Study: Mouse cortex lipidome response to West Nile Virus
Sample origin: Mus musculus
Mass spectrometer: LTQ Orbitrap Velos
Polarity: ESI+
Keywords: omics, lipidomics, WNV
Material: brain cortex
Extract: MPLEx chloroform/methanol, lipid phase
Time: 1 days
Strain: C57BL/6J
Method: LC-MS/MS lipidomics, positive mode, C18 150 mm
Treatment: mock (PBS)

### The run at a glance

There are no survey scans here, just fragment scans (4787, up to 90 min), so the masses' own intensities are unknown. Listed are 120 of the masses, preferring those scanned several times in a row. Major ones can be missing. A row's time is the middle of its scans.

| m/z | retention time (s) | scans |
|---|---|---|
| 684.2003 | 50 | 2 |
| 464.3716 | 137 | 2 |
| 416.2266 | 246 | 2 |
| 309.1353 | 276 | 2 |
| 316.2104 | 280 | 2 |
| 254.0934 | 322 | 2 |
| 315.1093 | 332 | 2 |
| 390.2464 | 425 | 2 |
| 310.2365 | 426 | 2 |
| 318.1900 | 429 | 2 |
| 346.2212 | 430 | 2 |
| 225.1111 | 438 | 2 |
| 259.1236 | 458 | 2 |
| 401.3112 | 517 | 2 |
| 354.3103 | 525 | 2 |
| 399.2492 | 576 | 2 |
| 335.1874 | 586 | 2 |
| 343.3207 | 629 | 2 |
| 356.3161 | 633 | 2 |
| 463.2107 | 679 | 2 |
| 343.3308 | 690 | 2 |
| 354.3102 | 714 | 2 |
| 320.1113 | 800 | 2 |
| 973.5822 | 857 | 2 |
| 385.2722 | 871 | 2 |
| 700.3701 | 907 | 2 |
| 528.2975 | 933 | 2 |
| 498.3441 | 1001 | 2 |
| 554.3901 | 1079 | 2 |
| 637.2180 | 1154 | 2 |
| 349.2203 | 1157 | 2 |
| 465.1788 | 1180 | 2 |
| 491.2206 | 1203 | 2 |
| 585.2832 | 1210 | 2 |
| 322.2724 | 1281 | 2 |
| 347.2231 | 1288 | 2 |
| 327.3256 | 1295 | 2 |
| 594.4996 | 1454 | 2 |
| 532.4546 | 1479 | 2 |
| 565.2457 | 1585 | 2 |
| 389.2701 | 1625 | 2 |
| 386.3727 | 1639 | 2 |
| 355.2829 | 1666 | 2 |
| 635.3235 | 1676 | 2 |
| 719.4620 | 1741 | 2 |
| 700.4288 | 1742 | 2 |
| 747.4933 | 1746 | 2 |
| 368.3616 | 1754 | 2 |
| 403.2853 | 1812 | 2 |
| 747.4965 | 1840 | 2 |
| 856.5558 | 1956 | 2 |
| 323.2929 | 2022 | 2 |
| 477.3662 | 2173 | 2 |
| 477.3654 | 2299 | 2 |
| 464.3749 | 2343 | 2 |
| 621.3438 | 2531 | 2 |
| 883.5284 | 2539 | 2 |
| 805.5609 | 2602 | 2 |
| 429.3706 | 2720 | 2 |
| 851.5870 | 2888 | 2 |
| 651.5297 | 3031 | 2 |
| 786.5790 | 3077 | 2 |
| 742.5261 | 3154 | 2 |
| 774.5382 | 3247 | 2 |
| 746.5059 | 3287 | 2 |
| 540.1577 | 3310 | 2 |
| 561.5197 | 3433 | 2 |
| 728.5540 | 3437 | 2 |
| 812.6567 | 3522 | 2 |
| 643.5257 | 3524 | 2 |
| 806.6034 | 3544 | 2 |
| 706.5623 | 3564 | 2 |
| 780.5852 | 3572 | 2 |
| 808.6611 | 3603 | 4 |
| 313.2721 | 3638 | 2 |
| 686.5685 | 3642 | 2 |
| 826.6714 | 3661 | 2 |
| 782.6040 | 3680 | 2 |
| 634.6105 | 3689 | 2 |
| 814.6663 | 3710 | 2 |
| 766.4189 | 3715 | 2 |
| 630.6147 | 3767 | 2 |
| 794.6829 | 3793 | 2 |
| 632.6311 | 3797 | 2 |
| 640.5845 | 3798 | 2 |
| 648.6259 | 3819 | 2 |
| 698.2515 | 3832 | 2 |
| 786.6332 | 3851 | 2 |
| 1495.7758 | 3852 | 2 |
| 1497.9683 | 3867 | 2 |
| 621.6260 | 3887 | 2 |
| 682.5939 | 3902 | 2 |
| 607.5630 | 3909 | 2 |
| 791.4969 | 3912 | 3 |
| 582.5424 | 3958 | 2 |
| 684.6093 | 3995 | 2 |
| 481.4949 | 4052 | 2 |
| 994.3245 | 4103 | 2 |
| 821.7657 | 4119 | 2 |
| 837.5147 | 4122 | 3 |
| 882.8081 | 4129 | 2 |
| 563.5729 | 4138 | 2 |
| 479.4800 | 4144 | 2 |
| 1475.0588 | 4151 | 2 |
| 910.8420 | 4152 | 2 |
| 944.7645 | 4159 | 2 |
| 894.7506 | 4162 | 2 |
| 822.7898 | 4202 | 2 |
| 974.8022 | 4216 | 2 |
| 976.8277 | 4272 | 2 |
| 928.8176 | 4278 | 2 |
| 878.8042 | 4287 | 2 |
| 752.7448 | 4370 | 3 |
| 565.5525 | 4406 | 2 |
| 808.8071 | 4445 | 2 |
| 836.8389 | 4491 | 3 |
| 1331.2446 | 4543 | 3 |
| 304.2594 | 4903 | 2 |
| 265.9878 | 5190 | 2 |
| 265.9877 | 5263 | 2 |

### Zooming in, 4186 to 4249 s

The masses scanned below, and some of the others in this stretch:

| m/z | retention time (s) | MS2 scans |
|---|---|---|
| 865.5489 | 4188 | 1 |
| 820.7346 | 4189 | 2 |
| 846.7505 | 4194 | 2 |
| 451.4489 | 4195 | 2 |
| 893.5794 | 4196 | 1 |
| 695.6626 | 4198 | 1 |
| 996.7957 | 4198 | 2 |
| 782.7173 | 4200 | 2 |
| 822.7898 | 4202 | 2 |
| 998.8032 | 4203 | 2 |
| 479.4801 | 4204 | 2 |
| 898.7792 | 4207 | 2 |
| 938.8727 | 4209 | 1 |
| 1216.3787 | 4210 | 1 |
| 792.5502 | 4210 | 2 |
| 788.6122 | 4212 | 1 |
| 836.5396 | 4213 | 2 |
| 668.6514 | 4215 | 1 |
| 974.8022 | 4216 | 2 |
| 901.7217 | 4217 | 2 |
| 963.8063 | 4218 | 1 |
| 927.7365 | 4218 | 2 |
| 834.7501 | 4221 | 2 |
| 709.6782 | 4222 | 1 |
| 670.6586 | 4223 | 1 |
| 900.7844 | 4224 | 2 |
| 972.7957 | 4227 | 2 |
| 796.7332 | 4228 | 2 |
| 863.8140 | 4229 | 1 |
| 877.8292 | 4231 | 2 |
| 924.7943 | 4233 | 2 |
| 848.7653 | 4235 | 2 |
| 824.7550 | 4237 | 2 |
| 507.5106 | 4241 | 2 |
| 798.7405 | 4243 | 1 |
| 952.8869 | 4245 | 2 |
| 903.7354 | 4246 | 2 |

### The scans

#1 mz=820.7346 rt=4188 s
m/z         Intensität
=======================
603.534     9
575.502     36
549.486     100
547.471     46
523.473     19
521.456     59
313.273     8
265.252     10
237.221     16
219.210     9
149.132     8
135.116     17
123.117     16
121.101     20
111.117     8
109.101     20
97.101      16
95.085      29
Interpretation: Lipid: TG 48:2 (C51H94O6, [M+NH4]+).
Peak assignments: m/z 603.534 C39H71O4+; m/z 575.502 C37H67O4+; m/z 549.486 C35H65O4+; m/z 547.471 C35H63O4+; m/z 523.473 C33H63O4+; m/z 521.456 C33H61O4+; m/z 313.273 C19H37O3+; m/z 265.252 C18H33O+; m/z 237.221 C16H29O+; m/z 219.210 C16H27+; m/z 149.132 C11H17+; m/z 135.116 C10H15+; m/z 123.117 C9H15+; m/z 121.101 C9H13+; m/z 111.117 C8H15+; m/z 109.101 C8H13+; m/z 97.101 C7H13+; m/z 95.085 C7H11+

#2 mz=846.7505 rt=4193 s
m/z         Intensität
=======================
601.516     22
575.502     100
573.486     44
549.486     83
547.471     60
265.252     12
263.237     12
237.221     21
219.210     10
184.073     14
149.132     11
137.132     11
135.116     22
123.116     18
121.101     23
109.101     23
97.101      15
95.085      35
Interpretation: Level 3: TG 50:3 | C53H96O6 | [M+NH4]+.
Peak assignments: m/z 601.516 C39H69O4+; m/z 575.502 C37H67O4+; m/z 573.486 C37H65O4+; m/z 549.486 C35H65O4+; m/z 547.471 C35H63O4+; m/z 265.252 C18H33O+; m/z 263.237 C18H31O+; m/z 237.221 C16H29O+; m/z 219.210 C16H27+; m/z 149.132 C11H17+; m/z 137.132 C10H17+; m/z 135.116 C10H15+; m/z 123.116 C9H15+; m/z 121.101 C9H13+; m/z 109.101 C8H13+; m/z 97.101 C7H13+; m/z 95.085 C7H11+

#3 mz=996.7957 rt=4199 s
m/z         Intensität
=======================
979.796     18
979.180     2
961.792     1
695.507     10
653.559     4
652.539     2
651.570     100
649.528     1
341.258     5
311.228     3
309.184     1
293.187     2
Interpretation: C65H106NO6+; most likely C65H102O6 as [M+NH4]+. No structure assigned.
Peak assignments: m/z 979.796 C65H105NO5+•; m/z 695.507 C43H69NO6+•; m/z 651.570 C44H75O3+

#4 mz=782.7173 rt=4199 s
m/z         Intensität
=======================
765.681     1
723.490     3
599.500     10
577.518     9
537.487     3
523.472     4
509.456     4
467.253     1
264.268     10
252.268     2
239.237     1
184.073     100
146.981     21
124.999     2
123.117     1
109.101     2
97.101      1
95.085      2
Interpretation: [M+NH4]+ of TG 45:0, C48H92O6; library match, given at the level the spectrum supports. (triacylglycerol).
Peak assignments: m/z 537.487 C34H65O4+; m/z 523.472 C33H63O4+; m/z 509.456 C32H61O4+; m/z 123.117 C9H15+; m/z 109.101 C8H13+; m/z 97.101 C7H13+; m/z 95.085 C7H11+

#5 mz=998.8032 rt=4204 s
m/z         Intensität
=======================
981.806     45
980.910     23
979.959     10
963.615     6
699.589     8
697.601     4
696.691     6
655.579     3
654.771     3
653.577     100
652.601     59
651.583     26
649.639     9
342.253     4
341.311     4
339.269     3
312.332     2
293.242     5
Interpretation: Best ion formula, uncertain: C65H106NO6+. The selected precursor is its M+2 isotope peak.

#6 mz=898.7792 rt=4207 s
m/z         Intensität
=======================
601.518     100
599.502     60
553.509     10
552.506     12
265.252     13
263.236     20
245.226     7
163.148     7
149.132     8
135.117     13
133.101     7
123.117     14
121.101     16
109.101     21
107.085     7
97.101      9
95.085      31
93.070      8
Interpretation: triacylglycerol; TG 54:5; C57H100O6; [M+NH4]+.
Peak assignments: m/z 601.518 C39H69O4+; m/z 599.502 C39H67O4+; m/z 265.252 C18H33O+; m/z 263.236 C18H31O+; m/z 245.226 C18H29+; m/z 163.148 C12H19+; m/z 149.132 C11H17+; m/z 135.117 C10H15+; m/z 133.101 C10H13+; m/z 123.117 C9H15+; m/z 121.101 C9H13+; m/z 109.101 C8H13+; m/z 107.085 C8H11+; m/z 97.101 C7H13+; m/z 95.085 C7H11+; m/z 93.070 C7H9+

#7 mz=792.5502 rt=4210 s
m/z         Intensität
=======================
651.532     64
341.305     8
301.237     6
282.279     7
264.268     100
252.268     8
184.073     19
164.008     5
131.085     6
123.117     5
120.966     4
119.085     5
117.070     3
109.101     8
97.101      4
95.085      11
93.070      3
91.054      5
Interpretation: Composition C45H79NO8P+; not identified further. Class: Glycerophospholipids.
Peak assignments: m/z 341.305 C21H41O3+; m/z 301.237 C17H33O4+; m/z 282.279 C18H36NO+; m/z 264.268 C18H34N+; m/z 252.268 C17H34N+; m/z 184.073 C5H15NO4P+; m/z 131.085 C10H11+; m/z 123.117 C9H15+; m/z 119.085 C9H11+; m/z 109.101 C8H13+; m/z 97.101 C7H13+; m/z 95.085 C7H11+; m/z 91.054 C7H7+

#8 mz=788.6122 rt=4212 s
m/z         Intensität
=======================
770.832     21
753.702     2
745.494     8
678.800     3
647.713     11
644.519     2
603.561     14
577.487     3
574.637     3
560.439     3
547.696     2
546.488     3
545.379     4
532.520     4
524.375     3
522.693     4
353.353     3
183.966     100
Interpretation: Best ion formula, uncertain: C44H87NO8P+.

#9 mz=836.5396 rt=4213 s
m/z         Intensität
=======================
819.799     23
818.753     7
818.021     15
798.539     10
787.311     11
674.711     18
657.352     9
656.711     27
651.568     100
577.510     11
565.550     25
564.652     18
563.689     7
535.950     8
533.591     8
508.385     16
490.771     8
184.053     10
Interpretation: Composition C46H79NO10P+; not identified further. This scan alone may not settle the call.

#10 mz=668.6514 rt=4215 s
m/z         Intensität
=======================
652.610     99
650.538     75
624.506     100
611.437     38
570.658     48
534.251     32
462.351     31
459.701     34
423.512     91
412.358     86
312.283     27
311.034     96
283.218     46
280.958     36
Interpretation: Best ion formula, uncertain: C42H86NO4+.

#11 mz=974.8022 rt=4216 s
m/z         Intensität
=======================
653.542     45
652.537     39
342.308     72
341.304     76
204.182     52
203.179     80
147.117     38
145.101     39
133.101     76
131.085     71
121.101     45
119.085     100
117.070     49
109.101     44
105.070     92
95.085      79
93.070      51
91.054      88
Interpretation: Composition C63H106NO6+; not identified further. Class: Glycerolipids. The selected precursor is its M+2 isotope peak.

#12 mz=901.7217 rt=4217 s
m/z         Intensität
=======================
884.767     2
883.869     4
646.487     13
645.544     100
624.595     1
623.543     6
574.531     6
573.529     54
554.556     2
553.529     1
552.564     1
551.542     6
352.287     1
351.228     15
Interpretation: Best ion formula, uncertain: C57H98NaO6+.
Peak assignments: m/z 351.228 C22H32NaO2+

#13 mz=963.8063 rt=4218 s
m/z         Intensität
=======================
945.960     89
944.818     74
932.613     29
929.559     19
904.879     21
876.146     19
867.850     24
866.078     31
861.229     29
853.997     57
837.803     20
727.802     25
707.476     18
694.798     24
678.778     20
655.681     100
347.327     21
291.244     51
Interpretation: Best ion formula, uncertain: C61H107N2O6+. Another ion of the same compound would help confirm this.

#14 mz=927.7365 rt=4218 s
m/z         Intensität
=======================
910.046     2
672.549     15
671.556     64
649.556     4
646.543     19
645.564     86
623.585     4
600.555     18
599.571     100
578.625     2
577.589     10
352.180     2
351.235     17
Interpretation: Best ion formula, uncertain: C59H100NaO6+.
Peak assignments: m/z 672.549 C46H72O3+•; m/z 599.571 C39H76NaO2+; m/z 577.589 C39H77O2+

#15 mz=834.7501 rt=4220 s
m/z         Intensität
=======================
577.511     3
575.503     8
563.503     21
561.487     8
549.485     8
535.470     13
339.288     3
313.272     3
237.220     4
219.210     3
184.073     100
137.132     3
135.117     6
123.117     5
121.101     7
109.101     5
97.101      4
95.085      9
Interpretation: triacylglycerol; TG 49:2; C52H96O6; [M+NH4]+.
Peak assignments: m/z 575.503 C37H67O4+; m/z 563.503 C36H67O4+; m/z 561.487 C36H65O4+; m/z 549.485 C35H65O4+; m/z 535.470 C34H63O4+; m/z 135.117 C10H15+; m/z 123.117 C9H15+; m/z 121.101 C9H13+; m/z 109.101 C8H13+; m/z 95.085 C7H11+

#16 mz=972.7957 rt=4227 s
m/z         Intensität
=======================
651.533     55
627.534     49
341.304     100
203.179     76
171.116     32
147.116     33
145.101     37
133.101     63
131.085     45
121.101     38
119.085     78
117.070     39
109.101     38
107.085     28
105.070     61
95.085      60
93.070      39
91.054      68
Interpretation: triacylglycerol; TG 60:10; C63H102O6; [M+NH4]+. Only the total of carbons and double bonds is known.
Peak assignments: m/z 651.533 C43H71O4+; m/z 627.534 C41H71O4+; m/z 341.304 C21H41O3+; m/z 203.179 C15H23+; m/z 171.116 C13H15+; m/z 147.116 C11H15+; m/z 145.101 C11H13+; m/z 133.101 C10H13+; m/z 131.085 C10H11+; m/z 121.101 C9H13+; m/z 119.085 C9H11+; m/z 117.070 C9H9+; m/z 109.101 C8H13+; m/z 107.085 C8H11+; m/z 105.070 C8H9+; m/z 95.085 C7H11+; m/z 93.070 C7H9+; m/z 91.054 C7H7+

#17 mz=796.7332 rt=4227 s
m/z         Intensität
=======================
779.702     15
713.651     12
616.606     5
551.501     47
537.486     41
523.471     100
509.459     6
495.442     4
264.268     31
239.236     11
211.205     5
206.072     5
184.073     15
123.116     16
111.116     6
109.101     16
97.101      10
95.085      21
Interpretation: Composition C49H98NO6+; not identified further. Class: Glycerolipids.
Peak assignments: m/z 551.501 C35H67O4+; m/z 537.486 C34H65O4+; m/z 523.471 C33H63O4+; m/z 495.442 C31H59O4+; m/z 264.268 C18H34N+; m/z 239.236 C16H31O+; m/z 211.205 C14H27O+; m/z 123.116 C9H15+; m/z 111.116 C8H15+; m/z 109.101 C8H13+; m/z 97.101 C7H13+; m/z 95.085 C7H11+

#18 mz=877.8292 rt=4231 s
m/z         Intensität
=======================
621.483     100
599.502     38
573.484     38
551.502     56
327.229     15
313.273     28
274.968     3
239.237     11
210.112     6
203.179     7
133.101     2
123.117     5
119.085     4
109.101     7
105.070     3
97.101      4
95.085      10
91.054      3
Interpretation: Best ion formula, uncertain: C55H109N2O5+. Another ion of the same compound would help confirm this.

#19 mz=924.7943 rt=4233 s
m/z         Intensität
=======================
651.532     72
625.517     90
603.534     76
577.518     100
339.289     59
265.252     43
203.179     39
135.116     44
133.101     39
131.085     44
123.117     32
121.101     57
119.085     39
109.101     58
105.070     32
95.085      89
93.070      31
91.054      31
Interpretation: [M+NH4]+ of TG 56:6, C59H102O6 (rule-based lipid annotation).
Peak assignments: m/z 651.532 C43H71O4+; m/z 625.517 C41H69O4+; m/z 603.534 C39H71O4+; m/z 577.518 C37H69O4+; m/z 339.289 C21H39O3+; m/z 265.252 C18H33O+; m/z 203.179 C15H23+; m/z 135.116 C10H15+; m/z 133.101 C10H13+; m/z 131.085 C10H11+; m/z 123.117 C9H15+; m/z 121.101 C9H13+; m/z 119.085 C9H11+; m/z 109.101 C8H13+; m/z 105.070 C8H9+; m/z 95.085 C7H11+; m/z 93.070 C7H9+; m/z 91.054 C7H7+

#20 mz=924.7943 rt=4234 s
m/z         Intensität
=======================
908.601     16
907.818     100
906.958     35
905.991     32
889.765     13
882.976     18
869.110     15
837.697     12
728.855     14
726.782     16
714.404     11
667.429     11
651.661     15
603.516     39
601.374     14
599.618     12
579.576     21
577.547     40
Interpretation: Best ion formula, uncertain: C59H106NO6+.

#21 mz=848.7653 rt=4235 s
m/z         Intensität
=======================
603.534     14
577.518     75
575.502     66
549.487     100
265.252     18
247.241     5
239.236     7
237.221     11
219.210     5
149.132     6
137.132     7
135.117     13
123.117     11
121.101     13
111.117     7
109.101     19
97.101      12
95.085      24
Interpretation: triacylglycerol; TG 50:2; C53H98O6; [M+NH4]+.
Peak assignments: m/z 603.534 C39H71O4+; m/z 577.518 C37H69O4+; m/z 575.502 C37H67O4+; m/z 549.487 C35H65O4+; m/z 265.252 C18H33O+; m/z 247.241 C18H31+; m/z 239.236 C16H31O+; m/z 237.221 C16H29O+; m/z 219.210 C16H27+; m/z 149.132 C11H17+; m/z 137.132 C10H17+; m/z 135.117 C10H15+; m/z 123.117 C9H15+; m/z 121.101 C9H13+; m/z 111.117 C8H15+; m/z 109.101 C8H13+; m/z 97.101 C7H13+; m/z 95.085 C7H11+

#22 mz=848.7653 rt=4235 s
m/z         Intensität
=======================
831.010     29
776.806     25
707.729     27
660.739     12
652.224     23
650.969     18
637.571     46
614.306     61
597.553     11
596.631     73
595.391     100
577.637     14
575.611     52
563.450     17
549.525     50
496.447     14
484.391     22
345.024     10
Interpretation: Best ion formula, uncertain: C53H102NO6+.

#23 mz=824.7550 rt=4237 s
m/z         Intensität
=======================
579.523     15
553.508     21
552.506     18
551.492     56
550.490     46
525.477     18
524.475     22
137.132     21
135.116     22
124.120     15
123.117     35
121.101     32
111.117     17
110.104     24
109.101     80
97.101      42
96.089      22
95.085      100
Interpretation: Low-mass fragments fit 137.132 C10H17+, 135.116 C10H15+, 123.117 C9H15+, 121.101 C9H13+, 111.117 C8H15+, 109.101 C8H13+, 97.101 C7H13+, 95.085 C7H11+.

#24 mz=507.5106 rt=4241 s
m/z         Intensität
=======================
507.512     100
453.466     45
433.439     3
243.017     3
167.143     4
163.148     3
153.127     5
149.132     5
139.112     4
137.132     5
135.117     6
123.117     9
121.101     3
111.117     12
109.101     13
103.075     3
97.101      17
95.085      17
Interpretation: Best ion formula, uncertain: C34H67O2+.
Peak assignments: m/z 507.512 C34H67O2+ precursor; m/z 453.466 C30H61O2+; m/z 433.439 C30H57O+; m/z 167.143 C11H19O+; m/z 163.148 C12H19+; m/z 153.127 C10H17O+; m/z 149.132 C11H17+; m/z 139.112 C9H15O+; m/z 137.132 C10H17+; m/z 135.117 C10H15+; m/z 123.117 C9H15+; m/z 121.101 C9H13+; m/z 111.117 C8H15+; m/z 109.101 C8H13+; m/z 103.075 C5H11O2+; m/z 97.101 C7H13+; m/z 95.085 C7H11+

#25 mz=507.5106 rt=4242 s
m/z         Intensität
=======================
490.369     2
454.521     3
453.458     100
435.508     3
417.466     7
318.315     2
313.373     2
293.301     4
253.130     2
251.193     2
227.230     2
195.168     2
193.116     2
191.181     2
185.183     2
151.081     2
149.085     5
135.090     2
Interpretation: Best ion formula, uncertain: C34H67O2+. This scan alone may not settle the call. Much of the strong signal is not assigned to this ion.

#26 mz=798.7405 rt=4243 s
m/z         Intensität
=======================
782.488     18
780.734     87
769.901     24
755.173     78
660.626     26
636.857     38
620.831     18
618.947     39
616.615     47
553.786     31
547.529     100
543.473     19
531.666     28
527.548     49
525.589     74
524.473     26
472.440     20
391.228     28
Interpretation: Best ion formula, uncertain: C49H98NO6+. The selected precursor is its M+2 isotope peak.

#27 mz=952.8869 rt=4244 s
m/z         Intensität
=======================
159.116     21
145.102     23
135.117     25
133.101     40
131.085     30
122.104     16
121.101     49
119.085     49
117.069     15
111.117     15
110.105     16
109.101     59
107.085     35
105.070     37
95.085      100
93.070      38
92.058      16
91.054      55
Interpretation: Low-mass fragments fit 159.116 C12H15+, 145.102 C11H13+, 135.117 C10H15+, 133.101 C10H13+, 131.085 C10H11+, 121.101 C9H13+, 119.085 C9H11+, 117.069 C9H9+, 111.117 C8H15+, 109.101 C8H13+, 107.085 C8H11+, 105.070 C8H9+, 95.085 C7H11+, 93.070 C7H9+, 91.054 C7H7+. Often a marker: 91.054 (benzyl or tropylium); isomers are possible.

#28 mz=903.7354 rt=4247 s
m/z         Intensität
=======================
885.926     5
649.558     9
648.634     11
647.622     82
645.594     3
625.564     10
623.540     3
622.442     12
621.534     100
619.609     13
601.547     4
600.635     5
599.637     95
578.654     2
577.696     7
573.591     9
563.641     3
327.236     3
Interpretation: Composition C57H100NaO6+; not identified further. This scan alone may not settle the call.

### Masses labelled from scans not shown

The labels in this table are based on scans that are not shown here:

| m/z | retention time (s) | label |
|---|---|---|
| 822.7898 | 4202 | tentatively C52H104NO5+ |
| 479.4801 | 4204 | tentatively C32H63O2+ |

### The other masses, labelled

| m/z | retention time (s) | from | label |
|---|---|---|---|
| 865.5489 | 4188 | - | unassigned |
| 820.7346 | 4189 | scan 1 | TG 48:2, C51H94O6 [M+NH4]+ |
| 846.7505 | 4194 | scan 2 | TG 50:3, C53H96O6 [M+NH4]+ |
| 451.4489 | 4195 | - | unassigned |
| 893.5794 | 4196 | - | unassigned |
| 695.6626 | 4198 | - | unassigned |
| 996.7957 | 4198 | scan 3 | probably C65H102O6 [M+NH4]+ |
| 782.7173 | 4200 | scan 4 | putatively TG 45:0, C48H92O6 [M+NH4]+ |
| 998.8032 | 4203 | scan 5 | perhaps an isotope peak of C65H106NO6+ |
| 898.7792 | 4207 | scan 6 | TG 54:5, C57H100O6 [M+NH4]+ |
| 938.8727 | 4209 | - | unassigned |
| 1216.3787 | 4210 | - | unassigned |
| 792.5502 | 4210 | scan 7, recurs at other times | C45H79NO8P+ (perhaps background, or a peak's tail) |
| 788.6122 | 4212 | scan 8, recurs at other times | tentatively C44H87NO8P+ (perhaps background, or a peak's tail) |
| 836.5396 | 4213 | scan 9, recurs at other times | probably C46H79NO10P+ (perhaps background, or a peak's tail) |
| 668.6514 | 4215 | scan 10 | tentatively C42H86NO4+ |
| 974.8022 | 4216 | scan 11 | perhaps an isotope peak of C63H106NO6+ |
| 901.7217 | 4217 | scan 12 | tentatively C57H98NaO6+ |
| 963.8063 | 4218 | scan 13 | tentatively C61H107N2O6+ |
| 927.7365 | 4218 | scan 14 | tentatively C59H100NaO6+ |
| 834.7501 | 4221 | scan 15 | TG 49:2, C52H96O6 [M+NH4]+ |
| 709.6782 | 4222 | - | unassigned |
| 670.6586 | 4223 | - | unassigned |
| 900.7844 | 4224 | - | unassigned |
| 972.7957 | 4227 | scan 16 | TG 60:10, C63H102O6 [M+NH4]+ |
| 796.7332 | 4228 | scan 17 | C49H98NO6+ |
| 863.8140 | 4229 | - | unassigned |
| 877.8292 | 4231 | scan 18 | tentatively C55H109N2O5+ |
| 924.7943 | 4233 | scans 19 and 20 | TG 56:6, C59H102O6 [M+NH4]+ |
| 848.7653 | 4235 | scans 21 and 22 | TG 50:2, C53H98O6 [M+NH4]+ |
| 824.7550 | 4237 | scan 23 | unassigned |
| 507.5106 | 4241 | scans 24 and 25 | tentatively C34H67O2+ |
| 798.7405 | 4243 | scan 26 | perhaps an isotope peak of C49H98NO6+ |
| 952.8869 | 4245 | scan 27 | unassigned |
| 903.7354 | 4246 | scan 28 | probably C57H100NaO6+ |